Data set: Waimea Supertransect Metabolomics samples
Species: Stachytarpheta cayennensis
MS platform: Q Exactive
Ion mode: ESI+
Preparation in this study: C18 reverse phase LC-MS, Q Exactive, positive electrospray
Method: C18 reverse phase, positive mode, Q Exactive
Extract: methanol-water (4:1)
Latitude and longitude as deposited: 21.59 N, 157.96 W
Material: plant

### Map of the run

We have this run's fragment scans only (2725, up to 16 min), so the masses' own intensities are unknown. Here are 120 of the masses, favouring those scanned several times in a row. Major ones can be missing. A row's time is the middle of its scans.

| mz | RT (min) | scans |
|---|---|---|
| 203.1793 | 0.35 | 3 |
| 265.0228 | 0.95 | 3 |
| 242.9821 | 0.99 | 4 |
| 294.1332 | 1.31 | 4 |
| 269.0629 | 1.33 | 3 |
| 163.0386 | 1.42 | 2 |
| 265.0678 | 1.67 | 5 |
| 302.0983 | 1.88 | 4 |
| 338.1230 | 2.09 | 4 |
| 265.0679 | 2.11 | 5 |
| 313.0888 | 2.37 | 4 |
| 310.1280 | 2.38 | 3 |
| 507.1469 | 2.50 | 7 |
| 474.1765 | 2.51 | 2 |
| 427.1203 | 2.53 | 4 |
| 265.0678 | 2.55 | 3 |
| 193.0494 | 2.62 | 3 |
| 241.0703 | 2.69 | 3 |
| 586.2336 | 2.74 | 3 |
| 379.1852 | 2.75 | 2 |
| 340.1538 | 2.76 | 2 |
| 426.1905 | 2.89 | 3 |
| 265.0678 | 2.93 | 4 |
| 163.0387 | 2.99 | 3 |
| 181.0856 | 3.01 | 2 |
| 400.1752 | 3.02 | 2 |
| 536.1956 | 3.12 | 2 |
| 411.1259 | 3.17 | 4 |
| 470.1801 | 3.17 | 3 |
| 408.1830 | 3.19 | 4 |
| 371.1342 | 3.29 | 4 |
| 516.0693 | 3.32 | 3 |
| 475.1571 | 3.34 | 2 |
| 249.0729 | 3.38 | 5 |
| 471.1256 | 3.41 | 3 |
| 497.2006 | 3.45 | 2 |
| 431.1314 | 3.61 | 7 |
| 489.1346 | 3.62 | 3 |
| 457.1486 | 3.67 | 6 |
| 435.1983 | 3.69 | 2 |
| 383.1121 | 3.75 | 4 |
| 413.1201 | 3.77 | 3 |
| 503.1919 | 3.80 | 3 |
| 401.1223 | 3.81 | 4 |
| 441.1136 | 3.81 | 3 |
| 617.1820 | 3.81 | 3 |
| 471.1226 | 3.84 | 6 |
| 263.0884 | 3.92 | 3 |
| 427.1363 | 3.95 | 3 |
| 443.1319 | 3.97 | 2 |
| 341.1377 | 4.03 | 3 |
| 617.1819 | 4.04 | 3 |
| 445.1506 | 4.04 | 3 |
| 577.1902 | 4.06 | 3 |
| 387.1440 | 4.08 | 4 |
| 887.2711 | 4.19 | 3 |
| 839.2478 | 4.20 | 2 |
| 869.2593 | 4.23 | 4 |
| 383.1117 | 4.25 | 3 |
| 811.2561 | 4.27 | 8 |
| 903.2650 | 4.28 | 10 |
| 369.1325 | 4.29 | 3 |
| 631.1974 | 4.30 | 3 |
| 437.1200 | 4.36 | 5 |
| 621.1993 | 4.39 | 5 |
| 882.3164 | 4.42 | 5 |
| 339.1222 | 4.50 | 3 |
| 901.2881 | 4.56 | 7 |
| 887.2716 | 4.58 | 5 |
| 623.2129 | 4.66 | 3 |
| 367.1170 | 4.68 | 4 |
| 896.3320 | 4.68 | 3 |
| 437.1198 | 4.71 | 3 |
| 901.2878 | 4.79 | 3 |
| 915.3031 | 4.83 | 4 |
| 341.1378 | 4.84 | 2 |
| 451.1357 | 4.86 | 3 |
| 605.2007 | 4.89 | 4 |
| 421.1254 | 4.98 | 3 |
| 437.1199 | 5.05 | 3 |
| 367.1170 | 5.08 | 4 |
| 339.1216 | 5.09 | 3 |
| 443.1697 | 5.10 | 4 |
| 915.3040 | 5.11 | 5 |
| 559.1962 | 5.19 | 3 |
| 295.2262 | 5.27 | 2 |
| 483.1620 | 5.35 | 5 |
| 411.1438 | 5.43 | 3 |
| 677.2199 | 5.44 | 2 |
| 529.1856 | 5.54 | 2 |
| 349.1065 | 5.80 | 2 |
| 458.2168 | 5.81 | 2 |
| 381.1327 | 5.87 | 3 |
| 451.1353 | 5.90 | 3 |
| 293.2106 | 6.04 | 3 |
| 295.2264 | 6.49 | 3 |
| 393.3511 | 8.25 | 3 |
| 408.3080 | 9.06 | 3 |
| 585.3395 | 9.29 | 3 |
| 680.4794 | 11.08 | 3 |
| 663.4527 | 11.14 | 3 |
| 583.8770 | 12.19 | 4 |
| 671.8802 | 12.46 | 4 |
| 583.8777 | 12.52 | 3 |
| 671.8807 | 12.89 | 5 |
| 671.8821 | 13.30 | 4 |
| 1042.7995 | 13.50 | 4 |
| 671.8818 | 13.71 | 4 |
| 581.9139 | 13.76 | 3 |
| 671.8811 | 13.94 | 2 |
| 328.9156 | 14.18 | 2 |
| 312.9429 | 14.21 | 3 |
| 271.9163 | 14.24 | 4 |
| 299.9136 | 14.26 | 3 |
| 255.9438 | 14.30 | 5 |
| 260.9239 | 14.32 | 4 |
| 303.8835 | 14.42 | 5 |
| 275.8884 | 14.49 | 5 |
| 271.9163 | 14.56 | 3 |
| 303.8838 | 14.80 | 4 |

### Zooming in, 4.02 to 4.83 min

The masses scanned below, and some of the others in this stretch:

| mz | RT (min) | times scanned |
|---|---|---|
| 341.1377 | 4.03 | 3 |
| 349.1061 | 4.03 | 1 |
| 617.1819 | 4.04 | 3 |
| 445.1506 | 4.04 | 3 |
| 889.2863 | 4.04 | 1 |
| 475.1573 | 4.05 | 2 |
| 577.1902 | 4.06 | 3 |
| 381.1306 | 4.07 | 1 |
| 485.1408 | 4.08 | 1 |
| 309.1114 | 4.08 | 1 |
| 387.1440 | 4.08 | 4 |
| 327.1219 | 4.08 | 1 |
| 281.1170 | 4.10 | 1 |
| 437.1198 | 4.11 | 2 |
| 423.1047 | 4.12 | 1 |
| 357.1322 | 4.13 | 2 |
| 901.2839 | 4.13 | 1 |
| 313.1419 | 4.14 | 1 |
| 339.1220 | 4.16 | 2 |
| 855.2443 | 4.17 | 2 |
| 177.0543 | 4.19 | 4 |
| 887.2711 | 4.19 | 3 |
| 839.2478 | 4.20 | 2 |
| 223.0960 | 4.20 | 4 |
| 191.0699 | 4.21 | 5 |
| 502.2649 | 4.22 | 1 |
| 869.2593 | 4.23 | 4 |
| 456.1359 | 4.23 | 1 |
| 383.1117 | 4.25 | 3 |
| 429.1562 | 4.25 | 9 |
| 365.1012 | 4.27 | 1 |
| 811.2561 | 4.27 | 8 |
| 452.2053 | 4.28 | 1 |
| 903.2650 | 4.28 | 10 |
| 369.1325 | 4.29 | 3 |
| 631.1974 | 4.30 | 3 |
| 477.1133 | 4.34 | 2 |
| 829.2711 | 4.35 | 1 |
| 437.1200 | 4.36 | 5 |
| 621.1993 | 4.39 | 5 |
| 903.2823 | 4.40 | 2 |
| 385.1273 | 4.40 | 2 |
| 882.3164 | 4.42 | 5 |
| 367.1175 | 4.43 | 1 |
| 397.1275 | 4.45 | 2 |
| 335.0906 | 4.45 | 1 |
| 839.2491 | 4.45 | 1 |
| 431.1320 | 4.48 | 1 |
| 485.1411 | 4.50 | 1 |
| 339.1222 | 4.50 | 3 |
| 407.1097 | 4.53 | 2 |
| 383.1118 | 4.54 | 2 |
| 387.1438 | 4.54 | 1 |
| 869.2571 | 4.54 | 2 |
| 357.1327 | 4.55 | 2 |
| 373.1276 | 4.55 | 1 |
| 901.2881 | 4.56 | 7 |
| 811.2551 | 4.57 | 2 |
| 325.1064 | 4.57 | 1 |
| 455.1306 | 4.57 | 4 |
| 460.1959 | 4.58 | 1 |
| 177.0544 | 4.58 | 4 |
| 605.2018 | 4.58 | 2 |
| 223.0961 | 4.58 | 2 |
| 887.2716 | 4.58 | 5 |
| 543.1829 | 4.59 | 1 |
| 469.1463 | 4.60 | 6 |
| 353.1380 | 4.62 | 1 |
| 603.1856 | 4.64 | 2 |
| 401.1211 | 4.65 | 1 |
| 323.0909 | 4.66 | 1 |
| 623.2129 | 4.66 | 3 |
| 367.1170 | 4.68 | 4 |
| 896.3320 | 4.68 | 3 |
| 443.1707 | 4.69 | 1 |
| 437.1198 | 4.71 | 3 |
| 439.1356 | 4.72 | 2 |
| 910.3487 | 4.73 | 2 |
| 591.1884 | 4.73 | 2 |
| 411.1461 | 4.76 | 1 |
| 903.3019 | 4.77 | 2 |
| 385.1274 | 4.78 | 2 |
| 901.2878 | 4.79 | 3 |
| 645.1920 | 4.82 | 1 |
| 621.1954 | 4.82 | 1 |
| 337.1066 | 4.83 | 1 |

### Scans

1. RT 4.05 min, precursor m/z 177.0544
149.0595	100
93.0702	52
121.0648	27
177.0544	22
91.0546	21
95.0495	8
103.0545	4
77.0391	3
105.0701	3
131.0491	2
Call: The ion is C10H9O3+. Confidence 1.00. Likely class: Benzofurans.
Peak assignments:
  91.0546 C7H7+ (loss of C3H2O3)
  93.0702 C7H9+ (loss of C3O3)
  95.0495 C6H7O+ (loss of C4H2O2)
  121.0648 C8H9O+ (loss of C2O2)
  149.0595 C9H9O2+ (loss of CO)
  177.0544 precursor

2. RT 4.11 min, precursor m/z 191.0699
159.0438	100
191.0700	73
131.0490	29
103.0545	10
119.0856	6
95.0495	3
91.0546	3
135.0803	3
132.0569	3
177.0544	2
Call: The ion is C11H11O3+. Possibly formed in the source. Confidence 1.00.
Peak assignments:
  103.0545 C8H7+ (loss of C3H4O3)
  119.0856 C9H11+ (loss of C2O3)
  131.0490 C9H7O+ (loss of C2H4O2)
  159.0438 C10H7O2+ (loss of CH4O)
  191.0700 precursor

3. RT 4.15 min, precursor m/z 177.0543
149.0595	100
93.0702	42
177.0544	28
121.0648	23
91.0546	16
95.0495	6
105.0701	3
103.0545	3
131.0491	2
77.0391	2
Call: The ion is C10H9O3+. Confidence 1.00.
Peak assignments:
  91.0546 C7H7+ (loss of C3H2O3)
  93.0702 C7H9+ (loss of C3O3)
  95.0495 C6H7O+ (loss of C4H2O2)
  121.0648 C8H9O+ (loss of C2O2)
  149.0595 C9H9O2+ (loss of CO)
  177.0544 precursor

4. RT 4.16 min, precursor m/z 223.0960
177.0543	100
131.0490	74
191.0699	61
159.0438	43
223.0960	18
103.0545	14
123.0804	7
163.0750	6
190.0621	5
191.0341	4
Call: Ion C12H15O4+, likely [M+H]+ of C12H14O4; structure open. Confidence 0.91.
Structure candidates for C12H14O4 [M+H]+, most likely first:
  dimethyl 2-benzylpropanedioate, COC(=O)C(Cc1ccccc1)C(=O)OC, p=6%
  dimethyl 3,3a,6,6a-tetrahydropentalene-1,4-dicarboxylate, COC(=O)C1=CCC2C(C(=O)OC)=CCC12, p=4%
  not listed, p=90%
Peak assignments:
  103.0545 C8H7+
  123.0804 C8H11O+
  131.0490 C9H7O+ (loss of C3H8O3)
  159.0438 C10H7O2+
  163.0750 C10H11O2+ (loss of C2H4O2)
  177.0543 C10H9O3+ (loss of C2H6O)
  191.0699 C11H11O3+ (loss of CH4O)
  223.0960 precursor

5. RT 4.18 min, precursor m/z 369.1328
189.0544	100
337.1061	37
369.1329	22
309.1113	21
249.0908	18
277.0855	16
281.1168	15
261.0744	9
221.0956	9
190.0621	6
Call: The ion is C21H21O6+. Confidence 0.99.
Peak assignments:
  189.0544 C11H9O3+
  221.0956 C16H13O+
  249.0908 C17H13O2+
  277.0855 C18H13O3+ (loss of C3H8O3)
  281.1168 C18H17O3+ (loss of C3H4O3)
  369.1329 precursor

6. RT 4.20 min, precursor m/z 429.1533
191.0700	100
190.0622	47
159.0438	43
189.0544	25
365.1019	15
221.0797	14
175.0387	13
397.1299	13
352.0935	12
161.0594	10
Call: Ion C23H25O8+, likely [M+H]+ of C23H24O8; structure open. Confidence 0.86.
Structure candidates for C23H24O8 [M+H]+, most likely first:
  COC(=O)C=Cc1ccc(OCOc2ccc(C=CC(=O)OC)cc2OC)c(OC)c1, p=18%
  COC(=O)C=Cc1cc(OC)c2c(c1)C(C(=O)OC)C(c1ccc(OC)c(OC)c1)O2, p=7%
  not listed, p=75%
Peak assignments:
  159.0438 C10H7O2+
  161.0594 C10H9O2+
  175.0387 C10H7O3+
  189.0544 C11H9O3+
  190.0622 C11H10O3+•
  191.0700 C11H11O3+
  352.0935 C20H16O6+•
  365.1019 C21H17O6+

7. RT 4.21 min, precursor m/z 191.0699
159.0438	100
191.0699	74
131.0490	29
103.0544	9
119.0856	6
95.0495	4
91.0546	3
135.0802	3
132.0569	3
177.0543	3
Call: The ion is C11H11O3+. Possibly formed in the source. Confidence 1.00.
Peak assignments:
  103.0544 C8H7+ (loss of C3H4O3)
  119.0856 C9H11+ (loss of C2O3)
  131.0490 C9H7O+ (loss of C2H4O2)
  159.0438 C10H7O2+ (loss of CH4O)
  191.0699 precursor

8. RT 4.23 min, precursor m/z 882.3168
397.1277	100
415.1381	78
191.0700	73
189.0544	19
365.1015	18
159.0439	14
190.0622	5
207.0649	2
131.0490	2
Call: Tentative composition C44H52NO18+. Another ion of the same compound would help confirm this. Confidence 0.76.
Peak assignments:
  159.0439 C10H7O2+
  189.0544 C11H9O3+
  191.0700 C11H11O3+
  365.1015 C21H17O6+
  397.1277 C22H21O7+
  415.1381 C22H23O8+

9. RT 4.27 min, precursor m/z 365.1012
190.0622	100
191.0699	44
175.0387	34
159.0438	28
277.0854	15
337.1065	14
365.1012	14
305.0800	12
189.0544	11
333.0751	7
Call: The ion is C21H17O6+. Another ion of the same compound would help confirm this. Confidence 0.93.
Peak assignments:
  159.0438 C10H7O2+
  175.0387 C10H7O3+
  189.0544 C11H9O3+
  190.0622 C11H10O3+•
  191.0699 C11H11O3+
  277.0854 C18H13O3+ (loss of C3H4O3)
  333.0751 C20H13O5+ (loss of CH4O)
  337.1065 C20H17O5+ (loss of CO)
  365.1012 precursor

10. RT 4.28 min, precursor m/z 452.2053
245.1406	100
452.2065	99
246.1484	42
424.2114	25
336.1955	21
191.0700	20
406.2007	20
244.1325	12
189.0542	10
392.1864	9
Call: Neutral losses: CO to 424.2114, CH2O2 to 406.2007.

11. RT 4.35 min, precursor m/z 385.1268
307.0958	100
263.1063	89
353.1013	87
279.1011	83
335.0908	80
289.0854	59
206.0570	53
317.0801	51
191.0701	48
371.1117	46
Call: Probably not a sample metabolite as such: calcium adduct ion, CaC15H25N2O7+. Confidence 0.69.

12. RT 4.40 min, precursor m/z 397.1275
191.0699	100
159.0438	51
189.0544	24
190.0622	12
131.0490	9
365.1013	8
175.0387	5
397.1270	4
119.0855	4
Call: The ion is C22H21O7+. Confidence 0.99.
Peak assignments:
  131.0490 C9H7O+
  159.0438 C10H7O2+
  175.0387 C10H7O3+
  189.0544 C11H9O3+
  190.0622 C11H10O3+•
  191.0699 C11H11O3+
  365.1013 C21H17O6+ (loss of CH4O)
  397.1270 precursor

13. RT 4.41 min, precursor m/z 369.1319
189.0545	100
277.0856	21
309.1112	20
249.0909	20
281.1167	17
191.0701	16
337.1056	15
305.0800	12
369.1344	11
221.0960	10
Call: The ion is C21H21O6+. Confidence 0.99.
Peak assignments:
  189.0545 C11H9O3+
  191.0701 C11H11O3+
  221.0960 C16H13O+
  249.0909 C17H13O2+
  277.0856 C18H13O3+ (loss of C3H8O3)
  281.1167 C18H17O3+ (loss of C3H4O3)
  369.1344 precursor

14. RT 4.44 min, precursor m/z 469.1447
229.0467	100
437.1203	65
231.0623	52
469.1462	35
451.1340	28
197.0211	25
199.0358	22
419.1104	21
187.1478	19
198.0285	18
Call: Neutral losses: H2O to 451.1340, CH4O to 437.1203.

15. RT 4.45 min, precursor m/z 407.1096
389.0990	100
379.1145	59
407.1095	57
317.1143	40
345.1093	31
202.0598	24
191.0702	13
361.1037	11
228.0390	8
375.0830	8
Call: The ion is C21H20NaO7+. Another ion of the same compound would help confirm this. Confidence 0.97.
Peak assignments:
  191.0702 C11H11O3+
  202.0598 C10H11NaO3+•
  317.1143 C19H18NaO3+ (loss of C2H2O4)
  345.1093 C20H18NaO4+ (loss of CH2O3)
  379.1145 C20H20NaO6+ (loss of CO)
  389.0990 C21H18NaO6+ (loss of H2O)
  407.1095 precursor

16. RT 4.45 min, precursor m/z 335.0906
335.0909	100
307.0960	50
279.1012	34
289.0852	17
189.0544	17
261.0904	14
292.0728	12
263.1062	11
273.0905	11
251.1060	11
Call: Ion C20H15O5+, likely [M+H]+ of C20H14O5; structure open. Confidence 0.94.
Peak assignments:
  189.0544 C11H9O3+
  251.1060 C17H15O2+ (loss of C3O3)
  261.0904 C18H13O2+ (loss of C2H2O3)
  263.1062 C18H15O2+ (loss of C2O3)
  273.0905 C19H13O2+ (loss of CH2O3)
  279.1012 C18H15O3+ (loss of C2O2)
  289.0852 C19H13O3+ (loss of CH2O2)
  292.0728 C18H12O4+•
  307.0960 C19H15O4+ (loss of CO)
  335.0909 precursor

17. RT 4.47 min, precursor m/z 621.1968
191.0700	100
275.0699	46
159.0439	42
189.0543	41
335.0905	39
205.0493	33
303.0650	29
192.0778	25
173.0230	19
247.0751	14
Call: Tentative composition C33H33O12+. Another ion of the same compound would help confirm this. Confidence 0.59.
Peak assignments:
  159.0439 C10H7O2+
  189.0543 C11H9O3+
  191.0700 C11H11O3+
  192.0778 C11H12O3+•
  205.0493 C11H9O4+
  247.0751 C17H11O2+
  275.0699 C18H11O3+
  303.0650 C19H11O4+

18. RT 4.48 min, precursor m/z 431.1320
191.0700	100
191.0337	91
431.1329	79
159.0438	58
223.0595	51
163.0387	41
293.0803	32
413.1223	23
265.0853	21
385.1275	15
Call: The ion is C22H23O9+. Confidence 0.99.
Peak assignments:
  159.0438 C10H7O2+
  163.0387 C9H7O3+
  191.0337 C10H7O4+
  191.0700 C11H11O3+
  223.0595 C11H11O5+
  265.0853 C17H13O3+
  293.0803 C18H13O4+
  385.1275 C21H21O7+ (loss of CH2O2)
  413.1223 C22H21O8+ (loss of H2O)
  431.1329 precursor

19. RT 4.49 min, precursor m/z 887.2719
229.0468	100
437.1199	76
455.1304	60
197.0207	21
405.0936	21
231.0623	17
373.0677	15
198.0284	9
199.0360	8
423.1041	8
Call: Tentative composition C44H48NaO18+. Confidence 0.70.
Peak assignments:
  197.0207 C10H6NaO3+
  199.0360 C10H8NaO3+
  229.0468 C11H10NaO4+
  231.0623 C11H12NaO4+
  373.0677 C20H14NaO6+
  437.1199 C22H22NaO8+
  455.1304 C22H24NaO9+

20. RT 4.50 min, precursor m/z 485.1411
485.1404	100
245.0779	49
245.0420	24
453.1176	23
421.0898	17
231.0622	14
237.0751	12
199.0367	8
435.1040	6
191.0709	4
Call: Ion C23H26NaO10+, likely [M+Na]+ of C23H26O10; structure open. Confidence 0.92.
Peak assignments:
  191.0709 C11H11O3+
  199.0367 C10H8NaO3+
  231.0622 C11H12NaO4+
  237.0751 C12H13O5+
  245.0420 C11H10NaO5+
  245.0779 C12H14NaO4+
  485.1404 precursor

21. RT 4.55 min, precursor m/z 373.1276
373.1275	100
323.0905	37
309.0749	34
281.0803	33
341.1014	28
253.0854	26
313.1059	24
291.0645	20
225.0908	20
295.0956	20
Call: Ion C20H21O7+, likely [M+H]+ of C20H20O7; structure open. Confidence 0.81.
Structure candidates for C20H20O7 [M+H]+, most likely first:
  C=C1C(=O)C23CC1(O)CCC2C12C=CC(=O)C(C)(C(=O)O1)C2C3C(=O)OC, p=35%
  not listed, p=65%
Peak assignments:
  225.0908 C15H13O2+
  253.0854 C16H13O3+
  281.0803 C17H13O4+ (loss of C3H8O3)
  341.1014 C19H17O6+ (loss of CH4O)
  373.1275 precursor

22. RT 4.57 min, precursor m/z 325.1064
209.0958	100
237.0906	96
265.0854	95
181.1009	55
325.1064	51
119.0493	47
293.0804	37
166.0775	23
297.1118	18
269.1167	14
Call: The ion is C19H17O5+. Confidence 0.99.
Peak assignments:
  119.0493 C8H7O+
  166.0775 C13H10+•
  181.1009 C14H13+
  209.0958 C15H13O+
  237.0906 C16H13O2+ (loss of C3H4O3)
  265.0854 C17H13O3+ (loss of C2H4O2)
  269.1167 C17H17O3+ (loss of C2O2)
  293.0804 C18H13O4+ (loss of CH4O)
  297.1118 C18H17O4+ (loss of CO)
  325.1064 precursor

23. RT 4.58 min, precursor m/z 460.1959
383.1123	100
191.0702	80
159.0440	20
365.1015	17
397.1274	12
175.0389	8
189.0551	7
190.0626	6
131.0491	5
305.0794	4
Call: Ion C24H30NO8+, likely [M+NH4]+ of C24H26O8; structure open. A better scan would help confirm this. Confidence 0.80.
Peak assignments:
  131.0491 C9H7O+
  159.0440 C10H7O2+
  175.0389 C10H7O3+
  189.0551 C11H9O3+
  191.0702 C11H11O3+
  365.1015 C21H17O6+
  383.1123 C21H19O7+

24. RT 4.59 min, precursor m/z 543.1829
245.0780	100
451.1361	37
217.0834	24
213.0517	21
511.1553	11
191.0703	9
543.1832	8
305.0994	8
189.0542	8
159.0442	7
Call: Ion C26H32NaO11+, likely [M+Na]+ of C26H32O11; structure open. Confidence 0.89.
Peak assignments:
  159.0442 C10H7O2+
  189.0542 C11H9O3+
  191.0703 C11H11O3+
  213.0517 C11H10NaO3+
  217.0834 C11H14NaO3+
  245.0780 C12H14NaO4+
  305.0994 C14H18NaO6+
  451.1361 C23H24NaO8+ (loss of C3H8O3)
  543.1832 precursor

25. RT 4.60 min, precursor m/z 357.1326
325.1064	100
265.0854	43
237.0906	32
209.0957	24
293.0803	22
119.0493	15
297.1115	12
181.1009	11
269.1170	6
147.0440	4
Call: Ion C20H21O6+, likely [M+H]+ of C20H20O6; structure open. Confidence 0.86.
Peak assignments:
  119.0493 C8H7O+
  147.0440 C9H7O2+
  181.1009 C14H13+
  209.0957 C15H13O+
  237.0906 C16H13O2+
  265.0854 C17H13O3+ (loss of C3H8O3)
  269.1170 C17H17O3+ (loss of C3H4O3)
  293.0803 C18H13O4+
  297.1115 C18H17O4+ (loss of C2H4O2)
  325.1064 C19H17O5+ (loss of CH4O)

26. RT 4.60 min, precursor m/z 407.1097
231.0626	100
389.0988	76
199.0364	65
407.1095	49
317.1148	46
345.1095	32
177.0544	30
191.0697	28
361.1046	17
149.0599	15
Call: Ion C21H20NaO7+, likely [M+Na]+ of C21H20O7; structure open. Confidence 0.95.
Peak assignments:
  149.0599 C9H9O2+
  177.0544 C10H9O3+
  191.0697 C11H11O3+
  199.0364 C10H8NaO3+
  231.0626 C11H12NaO4+
  317.1148 C19H18NaO3+ (loss of C2H2O4)
  345.1095 C20H18NaO4+ (loss of CH2O3)
  361.1046 C20H18NaO5+ (loss of CH2O2)
  407.1095 precursor

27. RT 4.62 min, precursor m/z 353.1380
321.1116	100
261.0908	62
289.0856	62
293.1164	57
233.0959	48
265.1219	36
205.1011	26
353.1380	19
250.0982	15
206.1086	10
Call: The ion is C21H21O5+. Confidence 1.00.
Peak assignments:
  205.1011 C16H13+
  233.0959 C17H13O+
  250.0982 C17H14O2+•
  261.0908 C18H13O2+ (loss of C3H8O3)
  265.1219 C18H17O2+ (loss of C3H4O3)
  289.0856 C19H13O3+
  321.1116 C20H17O4+ (loss of CH4O)
  353.1380 precursor

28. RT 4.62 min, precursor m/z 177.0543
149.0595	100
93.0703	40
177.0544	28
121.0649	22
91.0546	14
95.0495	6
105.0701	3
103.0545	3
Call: The ion is C10H9O3+. Confidence 1.00. Likely class: Benzofurans.
Peak assignments:
  91.0546 C7H7+ (loss of C3H2O3)
  93.0703 C7H9+ (loss of C3O3)
  95.0495 C6H7O+ (loss of C4H2O2)
  121.0649 C8H9O+ (loss of C2O2)
  149.0595 C9H9O2+ (loss of CO)
  177.0544 precursor

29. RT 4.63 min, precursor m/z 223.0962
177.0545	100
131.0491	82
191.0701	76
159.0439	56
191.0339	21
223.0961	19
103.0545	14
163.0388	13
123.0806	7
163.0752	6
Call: Ion C12H15O4+, likely [M+H]+ of C12H14O4; structure open. Confidence 0.90.
Structure candidates for C12H14O4 [M+H]+, most likely first:
  dimethyl 2-benzylpropanedioate, COC(=O)C(Cc1ccccc1)C(=O)OC, p=6%
  dimethyl 3,3a,6,6a-tetrahydropentalene-1,4-dicarboxylate, COC(=O)C1=CCC2C(C(=O)OC)=CCC12, p=4%
  not listed, p=90%
Peak assignments:
  103.0545 C8H7+
  123.0806 C8H11O+
  131.0491 C9H7O+ (loss of C3H8O3)
  159.0439 C10H7O2+
  163.0388 C9H7O3+ (loss of C3H8O)
  163.0752 C10H11O2+ (loss of C2H4O2)
  177.0545 C10H9O3+ (loss of C2H6O)
  191.0701 C11H11O3+ (loss of CH4O)
  223.0961 precursor

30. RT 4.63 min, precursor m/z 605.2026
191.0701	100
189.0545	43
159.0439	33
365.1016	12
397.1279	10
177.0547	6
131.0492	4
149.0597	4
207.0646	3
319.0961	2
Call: Tentative formulas, best first: C33H33O11+, score 0.17.

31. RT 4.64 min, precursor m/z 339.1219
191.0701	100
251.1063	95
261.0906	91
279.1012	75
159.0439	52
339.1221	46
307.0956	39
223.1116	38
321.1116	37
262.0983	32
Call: The ion is C20H19O5+. Confidence 1.00.
Structure candidates, most likely first:
  Methyl tanshinonate, COC(=O)C1(C)CCCc2c1ccc1c2C(=O)C(=O)c2c(C)coc2-1 as [M+H]+, p=19%
  COC(=O)c1cc(C)c2c3c1C(=O)CC14C(=O)OC(CC1C)C(C2)C34O as [M+H-H2O]+, p=8%
  C=C1C(=O)C23CC1(O)CCC2C12C=CC(O)C(C)(C(=O)O1)C2C3C(=O)OC as [M+H-2H2O]+, p=3%
  not listed, p=70%
Peak assignments:
  159.0439 C10H7O2+
  191.0701 C11H11O3+
  223.1116 C16H15O+
  251.1063 C17H15O2+ (loss of C3H4O3)
  261.0906 C18H13O2+ (loss of C2H6O3)
  262.0983 C18H14O2+•
  279.1012 C18H15O3+ (loss of C2H4O2)
  321.1116 C20H17O4+ (loss of H2O)
  339.1221 precursor

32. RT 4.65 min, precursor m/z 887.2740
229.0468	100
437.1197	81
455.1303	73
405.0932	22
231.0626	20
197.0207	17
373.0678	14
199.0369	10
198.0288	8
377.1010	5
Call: Tentative composition C44H48NaO18+.

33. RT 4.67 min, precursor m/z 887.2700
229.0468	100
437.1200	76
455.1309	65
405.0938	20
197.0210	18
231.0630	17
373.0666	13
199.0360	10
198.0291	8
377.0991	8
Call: Tentative composition C44H48NaO18+. Confidence 0.70.
Peak assignments:
  197.0210 C10H6NaO3+
  199.0360 C10H8NaO3+
  229.0468 C11H10NaO4+
  231.0630 C11H12NaO4+
  377.0991 C20H18NaO6+
  405.0938 C21H18NaO7+
  437.1200 C22H22NaO8+
  455.1309 C22H24NaO9+

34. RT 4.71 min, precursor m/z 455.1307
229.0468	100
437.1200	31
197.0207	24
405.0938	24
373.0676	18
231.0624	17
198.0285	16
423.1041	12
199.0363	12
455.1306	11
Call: Tentative composition C22H24NaO9+. Confidence 0.66.
Peak assignments:
  197.0207 C10H6NaO3+
  198.0285 C10H7NaO3+•
  199.0363 C10H8NaO3+
  229.0468 C11H10NaO4+
  231.0624 C11H12NaO4+
  437.1200 C22H22NaO8+ (loss of H2O)
  455.1306 precursor

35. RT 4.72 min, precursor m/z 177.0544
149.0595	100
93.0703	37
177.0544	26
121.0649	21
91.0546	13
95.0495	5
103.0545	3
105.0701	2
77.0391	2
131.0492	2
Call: The ion is C10H9O3+. Confidence 1.00.
Peak assignments:
  91.0546 C7H7+ (loss of C3H2O3)
  93.0703 C7H9+ (loss of C3O3)
  95.0495 C6H7O+ (loss of C4H2O2)
  121.0649 C8H9O+ (loss of C2O2)
  149.0595 C9H9O2+ (loss of CO)
  177.0544 precursor

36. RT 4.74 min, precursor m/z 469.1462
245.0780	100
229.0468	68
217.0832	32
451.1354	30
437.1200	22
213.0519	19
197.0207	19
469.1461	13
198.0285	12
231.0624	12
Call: Tentative composition C23H26NaO9+. Possibly formed in the source. Confidence 0.78.
Peak assignments:
  197.0207 C10H6NaO3+
  198.0285 C10H7NaO3+•
  213.0519 C11H10NaO3+
  217.0832 C11H14NaO3+
  229.0468 C11H10NaO4+
  231.0624 C11H12NaO4+
  245.0780 C12H14NaO4+
  437.1200 C22H22NaO8+ (loss of CH4O)
  469.1461 precursor

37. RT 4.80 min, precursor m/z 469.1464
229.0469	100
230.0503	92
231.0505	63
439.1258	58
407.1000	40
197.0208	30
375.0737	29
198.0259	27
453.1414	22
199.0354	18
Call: Tentative composition C23H26NaO9+. Possibly formed in the source. Some main peaks are unassigned, so the spectrum may be mixed.

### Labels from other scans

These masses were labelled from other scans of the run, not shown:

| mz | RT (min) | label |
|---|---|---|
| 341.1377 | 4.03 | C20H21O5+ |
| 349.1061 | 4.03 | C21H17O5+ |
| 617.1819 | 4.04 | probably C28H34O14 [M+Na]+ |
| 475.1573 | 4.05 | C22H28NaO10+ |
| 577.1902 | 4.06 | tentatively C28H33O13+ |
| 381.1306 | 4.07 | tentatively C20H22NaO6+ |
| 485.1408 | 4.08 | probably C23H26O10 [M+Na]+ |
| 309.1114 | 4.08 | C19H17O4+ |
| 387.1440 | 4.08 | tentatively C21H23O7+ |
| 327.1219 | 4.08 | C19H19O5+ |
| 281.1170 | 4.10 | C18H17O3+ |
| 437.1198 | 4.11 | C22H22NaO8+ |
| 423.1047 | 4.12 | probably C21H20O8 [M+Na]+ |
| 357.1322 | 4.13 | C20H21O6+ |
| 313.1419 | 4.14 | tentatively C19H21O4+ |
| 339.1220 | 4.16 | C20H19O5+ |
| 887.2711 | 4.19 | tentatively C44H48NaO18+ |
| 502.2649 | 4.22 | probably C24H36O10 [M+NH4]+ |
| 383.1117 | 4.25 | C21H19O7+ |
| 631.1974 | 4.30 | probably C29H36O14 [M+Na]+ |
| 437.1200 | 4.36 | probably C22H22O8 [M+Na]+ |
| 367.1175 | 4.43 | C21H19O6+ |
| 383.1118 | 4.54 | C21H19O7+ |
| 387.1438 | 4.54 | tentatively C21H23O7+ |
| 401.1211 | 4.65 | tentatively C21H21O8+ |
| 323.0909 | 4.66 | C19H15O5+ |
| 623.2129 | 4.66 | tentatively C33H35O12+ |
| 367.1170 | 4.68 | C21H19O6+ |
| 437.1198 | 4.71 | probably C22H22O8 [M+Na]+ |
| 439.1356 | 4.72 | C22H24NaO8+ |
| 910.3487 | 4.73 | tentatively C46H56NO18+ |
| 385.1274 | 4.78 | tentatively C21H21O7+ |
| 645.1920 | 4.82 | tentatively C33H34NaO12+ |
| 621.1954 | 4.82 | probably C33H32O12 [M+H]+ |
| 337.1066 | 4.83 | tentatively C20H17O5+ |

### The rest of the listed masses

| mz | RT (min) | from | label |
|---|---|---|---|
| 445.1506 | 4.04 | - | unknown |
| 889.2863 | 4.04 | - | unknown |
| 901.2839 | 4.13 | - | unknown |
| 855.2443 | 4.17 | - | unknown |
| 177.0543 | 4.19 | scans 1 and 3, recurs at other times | C10H9O3+ (perhaps background, or a peak's tail) |
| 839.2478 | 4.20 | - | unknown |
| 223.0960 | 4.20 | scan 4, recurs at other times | probably C12H14O4 [M+H]+ (perhaps background, or a peak's tail) |
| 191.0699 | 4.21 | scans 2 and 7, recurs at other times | C11H11O3+ (perhaps background, or a peak's tail) |
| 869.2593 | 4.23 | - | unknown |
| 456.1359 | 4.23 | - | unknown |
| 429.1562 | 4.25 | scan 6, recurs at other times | probably C23H24O8 [M+H]+ (perhaps background, or a peak's tail) |
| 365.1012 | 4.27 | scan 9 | probably C21H17O6+ |
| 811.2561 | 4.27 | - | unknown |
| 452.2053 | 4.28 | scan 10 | unknown |
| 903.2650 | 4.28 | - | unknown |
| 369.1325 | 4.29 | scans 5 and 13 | C21H21O6+ |
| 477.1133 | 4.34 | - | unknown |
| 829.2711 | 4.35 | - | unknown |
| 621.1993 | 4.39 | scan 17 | tentatively C33H33O12+ |
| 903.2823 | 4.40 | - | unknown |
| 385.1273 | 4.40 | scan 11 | probably a calcium adduct ion |
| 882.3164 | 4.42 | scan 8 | tentatively C44H52NO18+ |
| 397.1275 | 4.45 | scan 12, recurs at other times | C22H21O7+ (perhaps background, or a peak's tail) |
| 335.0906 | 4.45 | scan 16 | probably C20H14O5 [M+H]+ |
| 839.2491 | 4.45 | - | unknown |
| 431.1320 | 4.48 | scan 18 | C22H23O9+ |
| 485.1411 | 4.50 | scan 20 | probably C23H26O10 [M+Na]+ |
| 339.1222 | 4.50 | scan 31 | C20H19O5+ |
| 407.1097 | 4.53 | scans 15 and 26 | probably C21H20O7 [M+Na]+ |
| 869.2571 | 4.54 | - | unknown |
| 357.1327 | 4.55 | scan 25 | probably C20H20O6 [M+H]+ |
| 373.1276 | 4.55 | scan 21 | probably C20H20O7 [M+H]+ |
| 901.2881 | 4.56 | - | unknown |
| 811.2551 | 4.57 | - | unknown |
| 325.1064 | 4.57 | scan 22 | C19H17O5+ |
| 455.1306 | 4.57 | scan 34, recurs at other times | tentatively C22H24NaO9+ (perhaps background, or a peak's tail) |
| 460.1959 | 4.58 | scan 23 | probably C24H26O8 [M+NH4]+ |
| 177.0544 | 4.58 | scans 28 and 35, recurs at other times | C10H9O3+ (perhaps background, or a peak's tail) |
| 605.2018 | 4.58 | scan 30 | unknown |
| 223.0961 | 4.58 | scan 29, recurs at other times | probably C12H14O4 [M+H]+ (perhaps background, or a peak's tail) |
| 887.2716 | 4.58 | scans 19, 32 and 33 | tentatively C44H48NaO18+ |
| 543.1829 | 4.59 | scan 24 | probably C26H32O11 [M+Na]+ |
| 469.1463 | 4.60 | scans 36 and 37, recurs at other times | tentatively C23H26NaO9+ (perhaps background, or a peak's tail) |
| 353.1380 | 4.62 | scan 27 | C21H21O5+ |
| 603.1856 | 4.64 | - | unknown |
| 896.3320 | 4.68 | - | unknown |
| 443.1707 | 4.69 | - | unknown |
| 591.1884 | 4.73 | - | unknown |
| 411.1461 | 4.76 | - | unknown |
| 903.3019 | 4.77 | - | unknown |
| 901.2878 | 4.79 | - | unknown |